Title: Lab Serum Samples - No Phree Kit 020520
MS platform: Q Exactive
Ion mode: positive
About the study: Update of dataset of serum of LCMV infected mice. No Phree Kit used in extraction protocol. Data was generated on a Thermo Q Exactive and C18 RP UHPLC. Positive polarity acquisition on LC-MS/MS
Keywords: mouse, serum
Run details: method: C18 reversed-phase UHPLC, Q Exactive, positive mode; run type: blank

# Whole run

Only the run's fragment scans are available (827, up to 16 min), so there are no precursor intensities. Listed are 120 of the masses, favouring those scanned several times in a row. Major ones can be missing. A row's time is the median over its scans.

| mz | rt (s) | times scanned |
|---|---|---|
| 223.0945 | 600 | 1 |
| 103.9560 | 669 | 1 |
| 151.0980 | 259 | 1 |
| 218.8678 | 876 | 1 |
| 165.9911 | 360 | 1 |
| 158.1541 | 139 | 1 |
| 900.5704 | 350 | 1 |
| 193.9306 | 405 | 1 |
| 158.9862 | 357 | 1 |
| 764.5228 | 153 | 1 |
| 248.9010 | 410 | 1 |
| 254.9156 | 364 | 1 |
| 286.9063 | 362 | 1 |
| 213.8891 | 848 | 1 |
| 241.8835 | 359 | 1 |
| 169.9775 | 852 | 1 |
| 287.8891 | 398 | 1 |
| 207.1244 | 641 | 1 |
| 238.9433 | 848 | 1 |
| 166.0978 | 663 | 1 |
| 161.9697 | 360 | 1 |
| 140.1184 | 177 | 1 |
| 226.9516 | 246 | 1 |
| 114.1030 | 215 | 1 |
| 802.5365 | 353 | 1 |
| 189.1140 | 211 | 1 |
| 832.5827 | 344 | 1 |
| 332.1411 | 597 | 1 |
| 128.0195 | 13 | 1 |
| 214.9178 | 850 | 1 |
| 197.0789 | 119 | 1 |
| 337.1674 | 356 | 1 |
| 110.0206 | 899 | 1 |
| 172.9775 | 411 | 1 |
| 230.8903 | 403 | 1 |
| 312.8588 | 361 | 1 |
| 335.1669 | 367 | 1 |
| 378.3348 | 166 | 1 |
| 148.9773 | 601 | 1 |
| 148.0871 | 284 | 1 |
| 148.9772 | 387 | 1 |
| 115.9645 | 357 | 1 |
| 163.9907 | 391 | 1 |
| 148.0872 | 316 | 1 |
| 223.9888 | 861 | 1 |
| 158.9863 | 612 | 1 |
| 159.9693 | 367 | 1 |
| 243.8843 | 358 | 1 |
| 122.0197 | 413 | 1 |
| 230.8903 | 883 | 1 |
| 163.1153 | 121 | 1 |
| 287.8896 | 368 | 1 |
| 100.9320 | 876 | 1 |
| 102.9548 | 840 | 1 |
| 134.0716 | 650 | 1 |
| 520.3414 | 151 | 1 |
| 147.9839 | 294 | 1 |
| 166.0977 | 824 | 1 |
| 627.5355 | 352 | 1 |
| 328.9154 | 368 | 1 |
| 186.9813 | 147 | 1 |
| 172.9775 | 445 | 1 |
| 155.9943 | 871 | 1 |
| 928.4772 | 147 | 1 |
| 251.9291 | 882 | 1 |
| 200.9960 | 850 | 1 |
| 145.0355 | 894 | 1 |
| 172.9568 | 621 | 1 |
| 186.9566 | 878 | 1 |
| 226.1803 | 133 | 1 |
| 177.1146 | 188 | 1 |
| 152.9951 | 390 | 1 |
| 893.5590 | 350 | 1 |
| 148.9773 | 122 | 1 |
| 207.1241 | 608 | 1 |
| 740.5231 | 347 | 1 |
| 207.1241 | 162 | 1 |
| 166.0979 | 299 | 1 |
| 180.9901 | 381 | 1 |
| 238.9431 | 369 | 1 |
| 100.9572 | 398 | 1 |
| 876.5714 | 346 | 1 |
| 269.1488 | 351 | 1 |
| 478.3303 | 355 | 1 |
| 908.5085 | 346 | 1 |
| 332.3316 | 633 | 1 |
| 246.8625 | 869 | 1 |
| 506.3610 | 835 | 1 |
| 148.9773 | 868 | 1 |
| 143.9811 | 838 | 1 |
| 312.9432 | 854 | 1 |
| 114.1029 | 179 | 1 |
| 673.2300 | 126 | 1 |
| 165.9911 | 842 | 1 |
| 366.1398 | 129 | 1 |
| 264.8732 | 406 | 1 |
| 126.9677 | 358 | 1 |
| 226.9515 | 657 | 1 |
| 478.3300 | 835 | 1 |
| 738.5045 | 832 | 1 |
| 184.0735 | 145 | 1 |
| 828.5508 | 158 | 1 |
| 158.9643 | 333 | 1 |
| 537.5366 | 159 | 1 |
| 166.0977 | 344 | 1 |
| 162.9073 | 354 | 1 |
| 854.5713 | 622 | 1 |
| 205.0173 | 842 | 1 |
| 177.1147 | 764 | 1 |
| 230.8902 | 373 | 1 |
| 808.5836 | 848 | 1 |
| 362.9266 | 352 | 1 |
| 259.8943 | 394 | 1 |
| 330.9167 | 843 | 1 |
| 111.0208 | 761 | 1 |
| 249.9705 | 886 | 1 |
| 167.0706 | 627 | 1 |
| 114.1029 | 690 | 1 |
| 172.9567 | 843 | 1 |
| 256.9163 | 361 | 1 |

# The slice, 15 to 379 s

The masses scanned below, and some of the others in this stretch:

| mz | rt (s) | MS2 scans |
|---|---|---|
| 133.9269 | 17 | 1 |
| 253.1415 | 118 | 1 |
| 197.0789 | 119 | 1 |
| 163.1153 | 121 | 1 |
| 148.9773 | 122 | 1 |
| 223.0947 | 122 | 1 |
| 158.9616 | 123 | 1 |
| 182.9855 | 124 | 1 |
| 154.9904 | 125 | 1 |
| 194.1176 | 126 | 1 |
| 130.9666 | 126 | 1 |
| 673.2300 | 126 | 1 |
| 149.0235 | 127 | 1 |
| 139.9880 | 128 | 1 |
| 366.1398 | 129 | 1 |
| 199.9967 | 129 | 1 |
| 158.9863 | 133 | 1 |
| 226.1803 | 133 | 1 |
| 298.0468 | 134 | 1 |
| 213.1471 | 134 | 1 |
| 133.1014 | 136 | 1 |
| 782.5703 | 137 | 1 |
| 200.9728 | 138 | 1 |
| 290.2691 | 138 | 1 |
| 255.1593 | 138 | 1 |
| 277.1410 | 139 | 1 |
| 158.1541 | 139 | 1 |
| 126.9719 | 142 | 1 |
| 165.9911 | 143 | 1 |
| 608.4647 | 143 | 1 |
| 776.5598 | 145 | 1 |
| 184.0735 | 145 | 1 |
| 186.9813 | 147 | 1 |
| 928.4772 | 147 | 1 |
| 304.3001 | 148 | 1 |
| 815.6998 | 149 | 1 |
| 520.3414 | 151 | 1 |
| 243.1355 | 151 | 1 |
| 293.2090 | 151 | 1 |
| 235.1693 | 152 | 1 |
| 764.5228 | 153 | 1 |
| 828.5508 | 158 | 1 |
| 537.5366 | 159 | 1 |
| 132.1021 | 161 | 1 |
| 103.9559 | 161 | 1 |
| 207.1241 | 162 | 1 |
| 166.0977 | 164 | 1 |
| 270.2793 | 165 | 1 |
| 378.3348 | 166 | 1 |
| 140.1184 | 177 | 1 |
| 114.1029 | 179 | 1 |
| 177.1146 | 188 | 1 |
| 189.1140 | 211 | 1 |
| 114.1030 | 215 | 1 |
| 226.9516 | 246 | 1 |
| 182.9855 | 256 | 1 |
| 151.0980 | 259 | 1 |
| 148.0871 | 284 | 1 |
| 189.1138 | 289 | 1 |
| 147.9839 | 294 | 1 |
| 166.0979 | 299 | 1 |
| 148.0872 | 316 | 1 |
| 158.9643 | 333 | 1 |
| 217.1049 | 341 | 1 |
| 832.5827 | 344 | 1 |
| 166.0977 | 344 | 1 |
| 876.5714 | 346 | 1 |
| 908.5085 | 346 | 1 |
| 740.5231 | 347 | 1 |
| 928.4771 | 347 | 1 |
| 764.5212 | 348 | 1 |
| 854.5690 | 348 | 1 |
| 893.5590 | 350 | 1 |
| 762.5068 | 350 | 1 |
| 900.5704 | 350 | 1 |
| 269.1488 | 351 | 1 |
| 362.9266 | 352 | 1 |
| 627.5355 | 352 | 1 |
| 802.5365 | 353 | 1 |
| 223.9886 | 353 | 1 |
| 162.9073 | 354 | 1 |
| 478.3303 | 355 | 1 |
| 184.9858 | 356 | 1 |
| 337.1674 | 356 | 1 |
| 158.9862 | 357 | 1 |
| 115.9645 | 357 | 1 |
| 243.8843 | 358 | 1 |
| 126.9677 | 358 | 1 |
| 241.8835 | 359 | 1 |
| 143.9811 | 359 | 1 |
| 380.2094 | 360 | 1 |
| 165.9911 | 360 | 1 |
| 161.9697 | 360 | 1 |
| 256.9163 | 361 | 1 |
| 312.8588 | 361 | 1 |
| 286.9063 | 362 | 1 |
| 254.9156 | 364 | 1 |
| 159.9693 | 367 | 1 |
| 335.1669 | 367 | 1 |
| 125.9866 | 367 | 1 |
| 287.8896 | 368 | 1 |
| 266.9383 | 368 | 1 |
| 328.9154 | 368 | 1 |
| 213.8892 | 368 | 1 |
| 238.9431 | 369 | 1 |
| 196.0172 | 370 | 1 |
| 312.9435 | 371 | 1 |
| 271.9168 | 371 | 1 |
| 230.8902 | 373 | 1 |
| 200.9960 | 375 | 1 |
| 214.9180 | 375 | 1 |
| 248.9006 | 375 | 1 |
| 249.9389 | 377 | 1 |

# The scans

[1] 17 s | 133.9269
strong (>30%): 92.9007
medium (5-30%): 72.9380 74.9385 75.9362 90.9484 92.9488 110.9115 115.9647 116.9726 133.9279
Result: Reads as inorganic or metal-containing ion. Confidence 0.80.

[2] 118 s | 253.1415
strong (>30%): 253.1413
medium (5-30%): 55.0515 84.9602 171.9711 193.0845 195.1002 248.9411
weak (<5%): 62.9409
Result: Tentative composition C12H22NaO4+. Confidence 0.86.
Annotated peaks: 193.0845 = C9H14NaO3+ loss of C3H8O; 195.1002 = C9H16NaO3+ loss of C3H6O; 253.1413 = C12H22NaO4+ precursor

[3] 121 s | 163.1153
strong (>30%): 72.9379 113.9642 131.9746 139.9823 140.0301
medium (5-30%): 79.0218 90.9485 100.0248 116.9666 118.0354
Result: Tentative composition C8H19OS+. The call may need more than this one scan. Much of the strong signal is not assigned to this ion.

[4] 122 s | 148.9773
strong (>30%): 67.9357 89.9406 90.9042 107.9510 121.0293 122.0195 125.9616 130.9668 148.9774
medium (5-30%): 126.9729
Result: Reads as inorganic or metal-containing ion. Confidence 0.80.

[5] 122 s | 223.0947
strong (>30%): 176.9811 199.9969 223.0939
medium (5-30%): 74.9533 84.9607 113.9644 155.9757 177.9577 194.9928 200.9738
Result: Tentative composition C10H16NaO4+. Much of the strong signal is not assigned to this ion.

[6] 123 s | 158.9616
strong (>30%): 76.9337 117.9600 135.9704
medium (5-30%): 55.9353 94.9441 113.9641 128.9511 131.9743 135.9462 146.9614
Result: Reads as salt cluster ion. Confidence 0.80.

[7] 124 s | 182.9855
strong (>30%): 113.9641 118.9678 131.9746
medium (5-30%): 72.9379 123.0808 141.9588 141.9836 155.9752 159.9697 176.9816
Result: Reads as inorganic or metal-containing ion. Confidence 0.80.

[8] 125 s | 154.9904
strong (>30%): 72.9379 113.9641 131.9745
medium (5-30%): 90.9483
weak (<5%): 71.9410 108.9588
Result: Reads as inorganic or metal-containing ion. Confidence 0.80.

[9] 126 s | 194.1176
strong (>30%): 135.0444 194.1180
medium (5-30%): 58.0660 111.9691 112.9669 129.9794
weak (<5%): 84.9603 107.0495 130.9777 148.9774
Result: Likely formula C11H16NO2 ([M]+, ion C11H16NO2+). Confidence 0.73.
Candidates for C11H16NO2 [M]+, with the chance of each: (4-carboxyphenyl)methyl-trimethylazanium, C[N+](C)(C)Cc1ccc(C(=O)O)cc1: 0.32; not listed: 0.68
Annotated peaks: 58.0660 = C3H8N+; 107.0495 = C7H7O+ loss of C4H9NO; 135.0444 = C8H7O2+ loss of C3H9N; 194.1180 = C11H16NO2+ precursor

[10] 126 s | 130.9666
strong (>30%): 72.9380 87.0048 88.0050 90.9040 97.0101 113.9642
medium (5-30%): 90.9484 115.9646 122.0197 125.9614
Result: Probably not a sample metabolite as such: iron adduct ion, FeC2H5NO2+. This scan alone may not settle the call. Confidence 0.95.

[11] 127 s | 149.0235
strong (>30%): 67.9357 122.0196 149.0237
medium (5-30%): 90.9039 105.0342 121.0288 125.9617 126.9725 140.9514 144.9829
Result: Tentative composition C8H5O3+.

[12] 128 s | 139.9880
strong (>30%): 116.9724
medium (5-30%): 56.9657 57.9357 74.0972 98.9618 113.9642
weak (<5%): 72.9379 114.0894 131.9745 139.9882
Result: Reads as inorganic or metal-containing ion. This scan alone may not settle the call. Confidence 0.78.

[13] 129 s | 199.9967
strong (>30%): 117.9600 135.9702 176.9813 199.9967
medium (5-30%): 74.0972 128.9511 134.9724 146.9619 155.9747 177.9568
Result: Reads as inorganic or metal-containing ion. Confidence 0.80.

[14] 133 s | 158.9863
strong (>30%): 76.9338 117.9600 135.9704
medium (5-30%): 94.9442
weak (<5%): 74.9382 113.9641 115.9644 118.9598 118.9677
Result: Reads as inorganic or metal-containing ion. Confidence 0.80.

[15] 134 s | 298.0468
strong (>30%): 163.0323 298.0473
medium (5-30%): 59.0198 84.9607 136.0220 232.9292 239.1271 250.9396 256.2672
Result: The ion is C15H12N3S2+. This scan alone may not settle the call.

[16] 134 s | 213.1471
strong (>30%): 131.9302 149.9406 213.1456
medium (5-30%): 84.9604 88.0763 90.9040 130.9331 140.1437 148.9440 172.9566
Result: Reads as inorganic or metal-containing ion. Confidence 0.80.

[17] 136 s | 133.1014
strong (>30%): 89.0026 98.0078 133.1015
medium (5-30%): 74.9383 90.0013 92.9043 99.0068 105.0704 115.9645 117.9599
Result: Tentative composition C10H13+. Much of the strong signal is not assigned to this ion.

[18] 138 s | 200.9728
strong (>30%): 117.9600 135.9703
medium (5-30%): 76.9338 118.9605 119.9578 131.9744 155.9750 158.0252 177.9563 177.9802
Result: Reads as inorganic or metal-containing ion. Confidence 0.80.

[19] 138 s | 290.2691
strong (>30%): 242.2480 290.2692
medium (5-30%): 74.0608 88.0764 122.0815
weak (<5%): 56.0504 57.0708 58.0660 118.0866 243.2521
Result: The ion is C16H36NO3+.

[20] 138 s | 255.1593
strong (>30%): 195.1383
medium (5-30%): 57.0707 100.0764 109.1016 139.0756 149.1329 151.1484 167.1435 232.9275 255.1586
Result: Likely formula C14H22O4 ([M+H]+, ion C14H23O4+). Confidence 0.88.
Annotated peaks: 57.0707 = C4H9+; 109.1016 = C8H13+; 139.0756 = C8H11O2+; 149.1329 = C11H17+; 151.1484 = C11H19+; 167.1435 = C11H19O+ loss of C3H4O3; 195.1383 = C12H19O2+ loss of C2H4O2; 255.1586 = C14H23O4+ precursor

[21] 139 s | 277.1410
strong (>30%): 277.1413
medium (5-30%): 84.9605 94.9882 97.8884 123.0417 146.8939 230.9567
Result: Comes out with scan 20, and the two masses fit one molecule, C14H22O4, as [M+H]+ there and [M+Na]+ here. The ion is then C14H22NaO4+.

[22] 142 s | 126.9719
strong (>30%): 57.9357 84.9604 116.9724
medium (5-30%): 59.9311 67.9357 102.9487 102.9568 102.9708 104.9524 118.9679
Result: Reads as inorganic or metal-containing ion. Confidence 0.80.

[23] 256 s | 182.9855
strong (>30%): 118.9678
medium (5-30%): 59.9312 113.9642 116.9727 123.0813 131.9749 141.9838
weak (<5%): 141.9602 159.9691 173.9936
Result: Reads as inorganic or metal-containing ion. Confidence 0.80.

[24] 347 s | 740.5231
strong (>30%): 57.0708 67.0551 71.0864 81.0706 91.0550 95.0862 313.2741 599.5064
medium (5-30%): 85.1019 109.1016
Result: Level 3: PE 36:4 | C41H74NO8P | [M+H]+.
Annotated peaks: 57.0708 = C4H9+; 67.0551 = C5H7+; 71.0864 = C5H11+; 81.0706 = C6H9+; 85.1019 = C6H13+; 91.0550 = C7H7+; 95.0862 = C7H11+; 109.1016 = C8H13+; 599.5064 = C39H67O4+

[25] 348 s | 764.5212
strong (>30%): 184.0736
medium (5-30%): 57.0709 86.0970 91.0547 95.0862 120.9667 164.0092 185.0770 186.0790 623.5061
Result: Tentative composition C41H76NNaO8P+. Confidence 0.75. Likely class: Glycerophospholipids.
Annotated peaks: 57.0709 = C4H9+; 86.0970 = C5H12N+; 91.0547 = C7H7+; 95.0862 = C7H11+; 164.0092 = C2H8NNaO4P+

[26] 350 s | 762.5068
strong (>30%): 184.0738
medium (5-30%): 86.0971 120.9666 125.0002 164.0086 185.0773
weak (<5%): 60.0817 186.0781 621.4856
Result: Appears at about the same time as scan 24, and together they fit one molecule, C41H74NO8P, as [M+H]+ there and [M+Na]+ here. That would make the ion C41H74NNaO8P+.
Annotated peaks: 86.0971 = C5H12N+; 164.0086 = C2H8NNaO4P+

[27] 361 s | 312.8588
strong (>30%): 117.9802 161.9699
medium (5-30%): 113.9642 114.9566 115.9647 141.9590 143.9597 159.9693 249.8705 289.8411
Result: Reads as inorganic or metal-containing ion. Confidence 0.80.

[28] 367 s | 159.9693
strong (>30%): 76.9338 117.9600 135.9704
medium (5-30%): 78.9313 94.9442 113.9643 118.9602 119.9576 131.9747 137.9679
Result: Reads as inorganic or metal-containing ion. Confidence 0.80.

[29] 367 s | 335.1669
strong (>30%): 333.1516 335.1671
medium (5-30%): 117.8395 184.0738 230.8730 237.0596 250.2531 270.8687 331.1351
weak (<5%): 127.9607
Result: Probably not a sample metabolite as such: iron adduct ion, FeC18H31O2+. This scan alone may not settle the call. Confidence 0.75.

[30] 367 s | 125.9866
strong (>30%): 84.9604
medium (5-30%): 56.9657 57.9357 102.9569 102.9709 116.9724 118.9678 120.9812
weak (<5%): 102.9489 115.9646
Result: Reads as inorganic or metal-containing ion. Confidence 0.80.

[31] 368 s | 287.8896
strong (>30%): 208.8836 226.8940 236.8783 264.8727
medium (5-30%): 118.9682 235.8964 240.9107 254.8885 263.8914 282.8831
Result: Reads as inorganic or metal-containing ion. Confidence 0.80.

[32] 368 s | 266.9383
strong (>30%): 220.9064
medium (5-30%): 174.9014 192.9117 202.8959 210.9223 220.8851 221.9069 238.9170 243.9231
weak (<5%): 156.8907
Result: Reads as inorganic or metal-containing ion. Confidence 0.80.

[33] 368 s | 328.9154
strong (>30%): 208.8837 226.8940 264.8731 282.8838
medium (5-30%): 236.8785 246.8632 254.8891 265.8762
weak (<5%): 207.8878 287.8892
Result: Reads as inorganic or metal-containing ion. Confidence 0.80.

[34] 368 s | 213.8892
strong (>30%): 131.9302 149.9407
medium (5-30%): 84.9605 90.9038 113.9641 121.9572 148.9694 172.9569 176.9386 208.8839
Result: Reads as inorganic or metal-containing ion. Confidence 0.80.

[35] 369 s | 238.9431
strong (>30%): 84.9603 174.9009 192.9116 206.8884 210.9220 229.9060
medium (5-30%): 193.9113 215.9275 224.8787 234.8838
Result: Reads as inorganic or metal-containing ion. Confidence 0.80.

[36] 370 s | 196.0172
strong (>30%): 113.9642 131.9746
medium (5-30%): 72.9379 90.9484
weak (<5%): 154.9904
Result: Reads as inorganic or metal-containing ion. Confidence 0.80.

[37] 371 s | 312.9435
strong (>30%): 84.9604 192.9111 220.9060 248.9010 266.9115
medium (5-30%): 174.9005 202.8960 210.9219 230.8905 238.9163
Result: Reads as inorganic or metal-containing ion. Confidence 0.80.

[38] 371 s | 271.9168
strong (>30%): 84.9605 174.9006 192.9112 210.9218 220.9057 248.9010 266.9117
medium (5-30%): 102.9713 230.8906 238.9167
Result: Reads as inorganic or metal-containing ion. Confidence 0.80.

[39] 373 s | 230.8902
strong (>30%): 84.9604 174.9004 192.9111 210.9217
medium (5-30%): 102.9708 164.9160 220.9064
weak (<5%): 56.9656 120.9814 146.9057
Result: Reads as inorganic or metal-containing ion. Confidence 0.80.

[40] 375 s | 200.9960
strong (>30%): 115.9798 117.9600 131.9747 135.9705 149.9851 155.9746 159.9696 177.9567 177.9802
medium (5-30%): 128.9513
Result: Reads as inorganic or metal-containing ion. Confidence 0.80.

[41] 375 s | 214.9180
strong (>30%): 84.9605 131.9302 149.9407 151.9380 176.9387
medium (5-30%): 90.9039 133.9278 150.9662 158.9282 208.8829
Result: Reads as inorganic or metal-containing ion. Confidence 0.80.

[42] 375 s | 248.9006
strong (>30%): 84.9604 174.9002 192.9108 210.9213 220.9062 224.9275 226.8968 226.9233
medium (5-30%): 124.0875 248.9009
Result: Reads as inorganic or metal-containing ion. Confidence 0.80.

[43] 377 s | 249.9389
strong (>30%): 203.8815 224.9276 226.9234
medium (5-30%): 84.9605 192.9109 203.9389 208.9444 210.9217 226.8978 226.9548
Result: Reads as inorganic or metal-containing ion. Confidence 0.80.

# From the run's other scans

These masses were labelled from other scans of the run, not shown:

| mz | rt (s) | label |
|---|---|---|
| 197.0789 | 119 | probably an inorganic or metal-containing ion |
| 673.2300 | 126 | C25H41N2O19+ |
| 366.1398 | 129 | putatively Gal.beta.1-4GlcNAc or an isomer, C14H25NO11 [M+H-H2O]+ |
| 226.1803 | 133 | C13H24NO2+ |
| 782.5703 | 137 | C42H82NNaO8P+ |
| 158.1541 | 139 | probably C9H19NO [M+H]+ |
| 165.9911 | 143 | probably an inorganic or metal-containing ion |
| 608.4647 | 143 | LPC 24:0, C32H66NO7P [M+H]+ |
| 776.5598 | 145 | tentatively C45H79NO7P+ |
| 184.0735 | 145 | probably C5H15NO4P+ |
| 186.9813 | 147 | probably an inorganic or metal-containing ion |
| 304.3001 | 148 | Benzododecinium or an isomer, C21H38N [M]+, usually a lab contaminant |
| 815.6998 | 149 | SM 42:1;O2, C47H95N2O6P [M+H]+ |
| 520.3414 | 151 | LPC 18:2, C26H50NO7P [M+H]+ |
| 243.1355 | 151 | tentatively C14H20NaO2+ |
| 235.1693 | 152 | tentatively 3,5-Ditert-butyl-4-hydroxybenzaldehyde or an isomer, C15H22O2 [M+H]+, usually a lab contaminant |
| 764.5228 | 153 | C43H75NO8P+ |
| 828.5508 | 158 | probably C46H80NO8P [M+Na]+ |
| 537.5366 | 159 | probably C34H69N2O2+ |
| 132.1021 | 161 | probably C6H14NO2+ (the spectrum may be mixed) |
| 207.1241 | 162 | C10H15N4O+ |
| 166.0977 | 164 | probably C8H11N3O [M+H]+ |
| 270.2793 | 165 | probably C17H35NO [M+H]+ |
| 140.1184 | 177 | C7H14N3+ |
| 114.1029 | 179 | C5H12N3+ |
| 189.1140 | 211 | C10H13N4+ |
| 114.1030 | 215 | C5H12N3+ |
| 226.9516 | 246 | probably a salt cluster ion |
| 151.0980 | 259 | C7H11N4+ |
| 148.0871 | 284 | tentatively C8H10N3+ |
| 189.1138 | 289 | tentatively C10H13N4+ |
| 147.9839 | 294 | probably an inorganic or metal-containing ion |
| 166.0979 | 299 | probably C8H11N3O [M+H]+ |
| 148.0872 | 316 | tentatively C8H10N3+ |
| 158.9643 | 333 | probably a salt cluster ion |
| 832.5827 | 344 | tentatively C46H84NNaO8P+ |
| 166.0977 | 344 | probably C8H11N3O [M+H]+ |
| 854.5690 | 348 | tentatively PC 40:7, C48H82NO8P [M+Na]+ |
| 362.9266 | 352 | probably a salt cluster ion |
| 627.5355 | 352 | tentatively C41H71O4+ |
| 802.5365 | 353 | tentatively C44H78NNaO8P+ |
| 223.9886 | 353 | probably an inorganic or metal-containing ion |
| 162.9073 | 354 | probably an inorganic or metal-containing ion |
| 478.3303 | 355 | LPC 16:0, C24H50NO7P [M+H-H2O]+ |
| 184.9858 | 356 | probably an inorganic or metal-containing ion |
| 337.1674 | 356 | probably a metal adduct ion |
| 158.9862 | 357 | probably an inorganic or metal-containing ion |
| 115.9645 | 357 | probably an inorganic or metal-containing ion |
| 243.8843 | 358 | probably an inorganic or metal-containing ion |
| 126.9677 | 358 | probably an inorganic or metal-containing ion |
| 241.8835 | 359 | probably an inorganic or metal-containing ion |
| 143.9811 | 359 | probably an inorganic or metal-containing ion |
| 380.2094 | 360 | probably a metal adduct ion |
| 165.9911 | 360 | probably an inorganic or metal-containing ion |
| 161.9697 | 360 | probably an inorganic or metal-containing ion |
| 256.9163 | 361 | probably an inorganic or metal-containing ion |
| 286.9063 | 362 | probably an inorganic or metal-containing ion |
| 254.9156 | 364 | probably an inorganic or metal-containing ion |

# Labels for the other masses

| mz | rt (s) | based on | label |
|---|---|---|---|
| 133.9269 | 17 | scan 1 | probably an inorganic or metal-containing ion |
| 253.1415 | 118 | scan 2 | tentatively C12H22NaO4+ |
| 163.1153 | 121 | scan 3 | tentatively C8H19OS+ (the spectrum may be mixed) |
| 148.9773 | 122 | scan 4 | probably an inorganic or metal-containing ion |
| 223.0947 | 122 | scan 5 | tentatively C10H16NaO4+ (the spectrum may be mixed) |
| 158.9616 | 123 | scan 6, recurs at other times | probably a salt cluster ion (perhaps background, or a peak's tail) |
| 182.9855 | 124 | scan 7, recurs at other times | probably an inorganic or metal-containing ion (perhaps background, or a peak's tail) |
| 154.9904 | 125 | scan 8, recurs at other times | probably an inorganic or metal-containing ion (perhaps background, or a peak's tail) |
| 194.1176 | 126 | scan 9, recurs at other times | probably C11H16NO2 [M]+ (perhaps background, or a peak's tail) |
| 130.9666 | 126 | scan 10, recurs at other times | probably an iron adduct ion (perhaps background, or a peak's tail) |
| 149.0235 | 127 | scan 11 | tentatively C8H5O3+ |
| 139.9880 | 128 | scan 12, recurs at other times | probably an inorganic or metal-containing ion (perhaps background, or a peak's tail) |
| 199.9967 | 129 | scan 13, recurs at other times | probably an inorganic or metal-containing ion (perhaps background, or a peak's tail) |
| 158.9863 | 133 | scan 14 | probably an inorganic or metal-containing ion |
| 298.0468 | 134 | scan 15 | probably C15H12N3S2+ |
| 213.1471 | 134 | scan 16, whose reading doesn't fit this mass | unassigned |
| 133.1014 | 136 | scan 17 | tentatively C10H13+ (the spectrum may be mixed) |
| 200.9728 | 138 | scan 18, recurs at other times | probably an inorganic or metal-containing ion (perhaps background, or a peak's tail) |
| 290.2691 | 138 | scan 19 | probably C16H36NO3+ |
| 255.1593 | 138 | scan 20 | probably C14H22O4 [M+H]+ |
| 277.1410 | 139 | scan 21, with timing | probably [M+Na]+ of the molecule that gives 255.1593 (C14H22O4) |
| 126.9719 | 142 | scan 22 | probably an inorganic or metal-containing ion |
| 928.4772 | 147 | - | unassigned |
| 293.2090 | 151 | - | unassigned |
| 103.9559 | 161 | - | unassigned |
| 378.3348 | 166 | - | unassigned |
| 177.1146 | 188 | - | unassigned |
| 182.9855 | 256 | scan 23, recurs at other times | probably an inorganic or metal-containing ion (perhaps background, or a peak's tail) |
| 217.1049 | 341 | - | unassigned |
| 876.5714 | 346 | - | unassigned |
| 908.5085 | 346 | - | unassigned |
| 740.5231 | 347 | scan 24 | PE 36:4, C41H74NO8P [M+H]+ |
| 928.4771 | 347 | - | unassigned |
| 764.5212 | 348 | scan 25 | tentatively C41H76NNaO8P+ |
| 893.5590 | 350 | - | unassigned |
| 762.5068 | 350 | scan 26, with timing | probably [M+Na]+ of the molecule that gives 740.5231 (PE 36:4) |
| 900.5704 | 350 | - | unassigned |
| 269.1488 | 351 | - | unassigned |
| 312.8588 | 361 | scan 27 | probably an inorganic or metal-containing ion |
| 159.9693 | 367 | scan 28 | probably an inorganic or metal-containing ion |
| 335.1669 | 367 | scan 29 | probably an iron adduct ion |
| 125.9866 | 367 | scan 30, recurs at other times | probably an inorganic or metal-containing ion (perhaps background, or a peak's tail) |
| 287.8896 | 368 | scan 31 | probably an inorganic or metal-containing ion |
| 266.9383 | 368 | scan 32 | probably an inorganic or metal-containing ion |
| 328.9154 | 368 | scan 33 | probably an inorganic or metal-containing ion |
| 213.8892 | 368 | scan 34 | probably an inorganic or metal-containing ion |
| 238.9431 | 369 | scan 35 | probably an inorganic or metal-containing ion |
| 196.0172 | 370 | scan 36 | probably an inorganic or metal-containing ion |
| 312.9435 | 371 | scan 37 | probably an inorganic or metal-containing ion |
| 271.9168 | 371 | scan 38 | probably an inorganic or metal-containing ion |
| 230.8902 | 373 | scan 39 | probably an inorganic or metal-containing ion |
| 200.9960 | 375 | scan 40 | probably an inorganic or metal-containing ion |
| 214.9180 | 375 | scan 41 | probably an inorganic or metal-containing ion |
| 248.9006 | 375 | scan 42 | probably an inorganic or metal-containing ion |
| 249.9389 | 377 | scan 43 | probably an inorganic or metal-containing ion |

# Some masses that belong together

- At 138 s, 2 masses probably come from one molecule, C14H22O4: 255.1593 [M+H]+ and 277.1410 [M+Na]+.
- At 347 s, 2 masses probably come from one molecule, PE 36:4 (C41H74NO8P): 740.5231 [M+H]+ and 762.5068 [M+Na]+.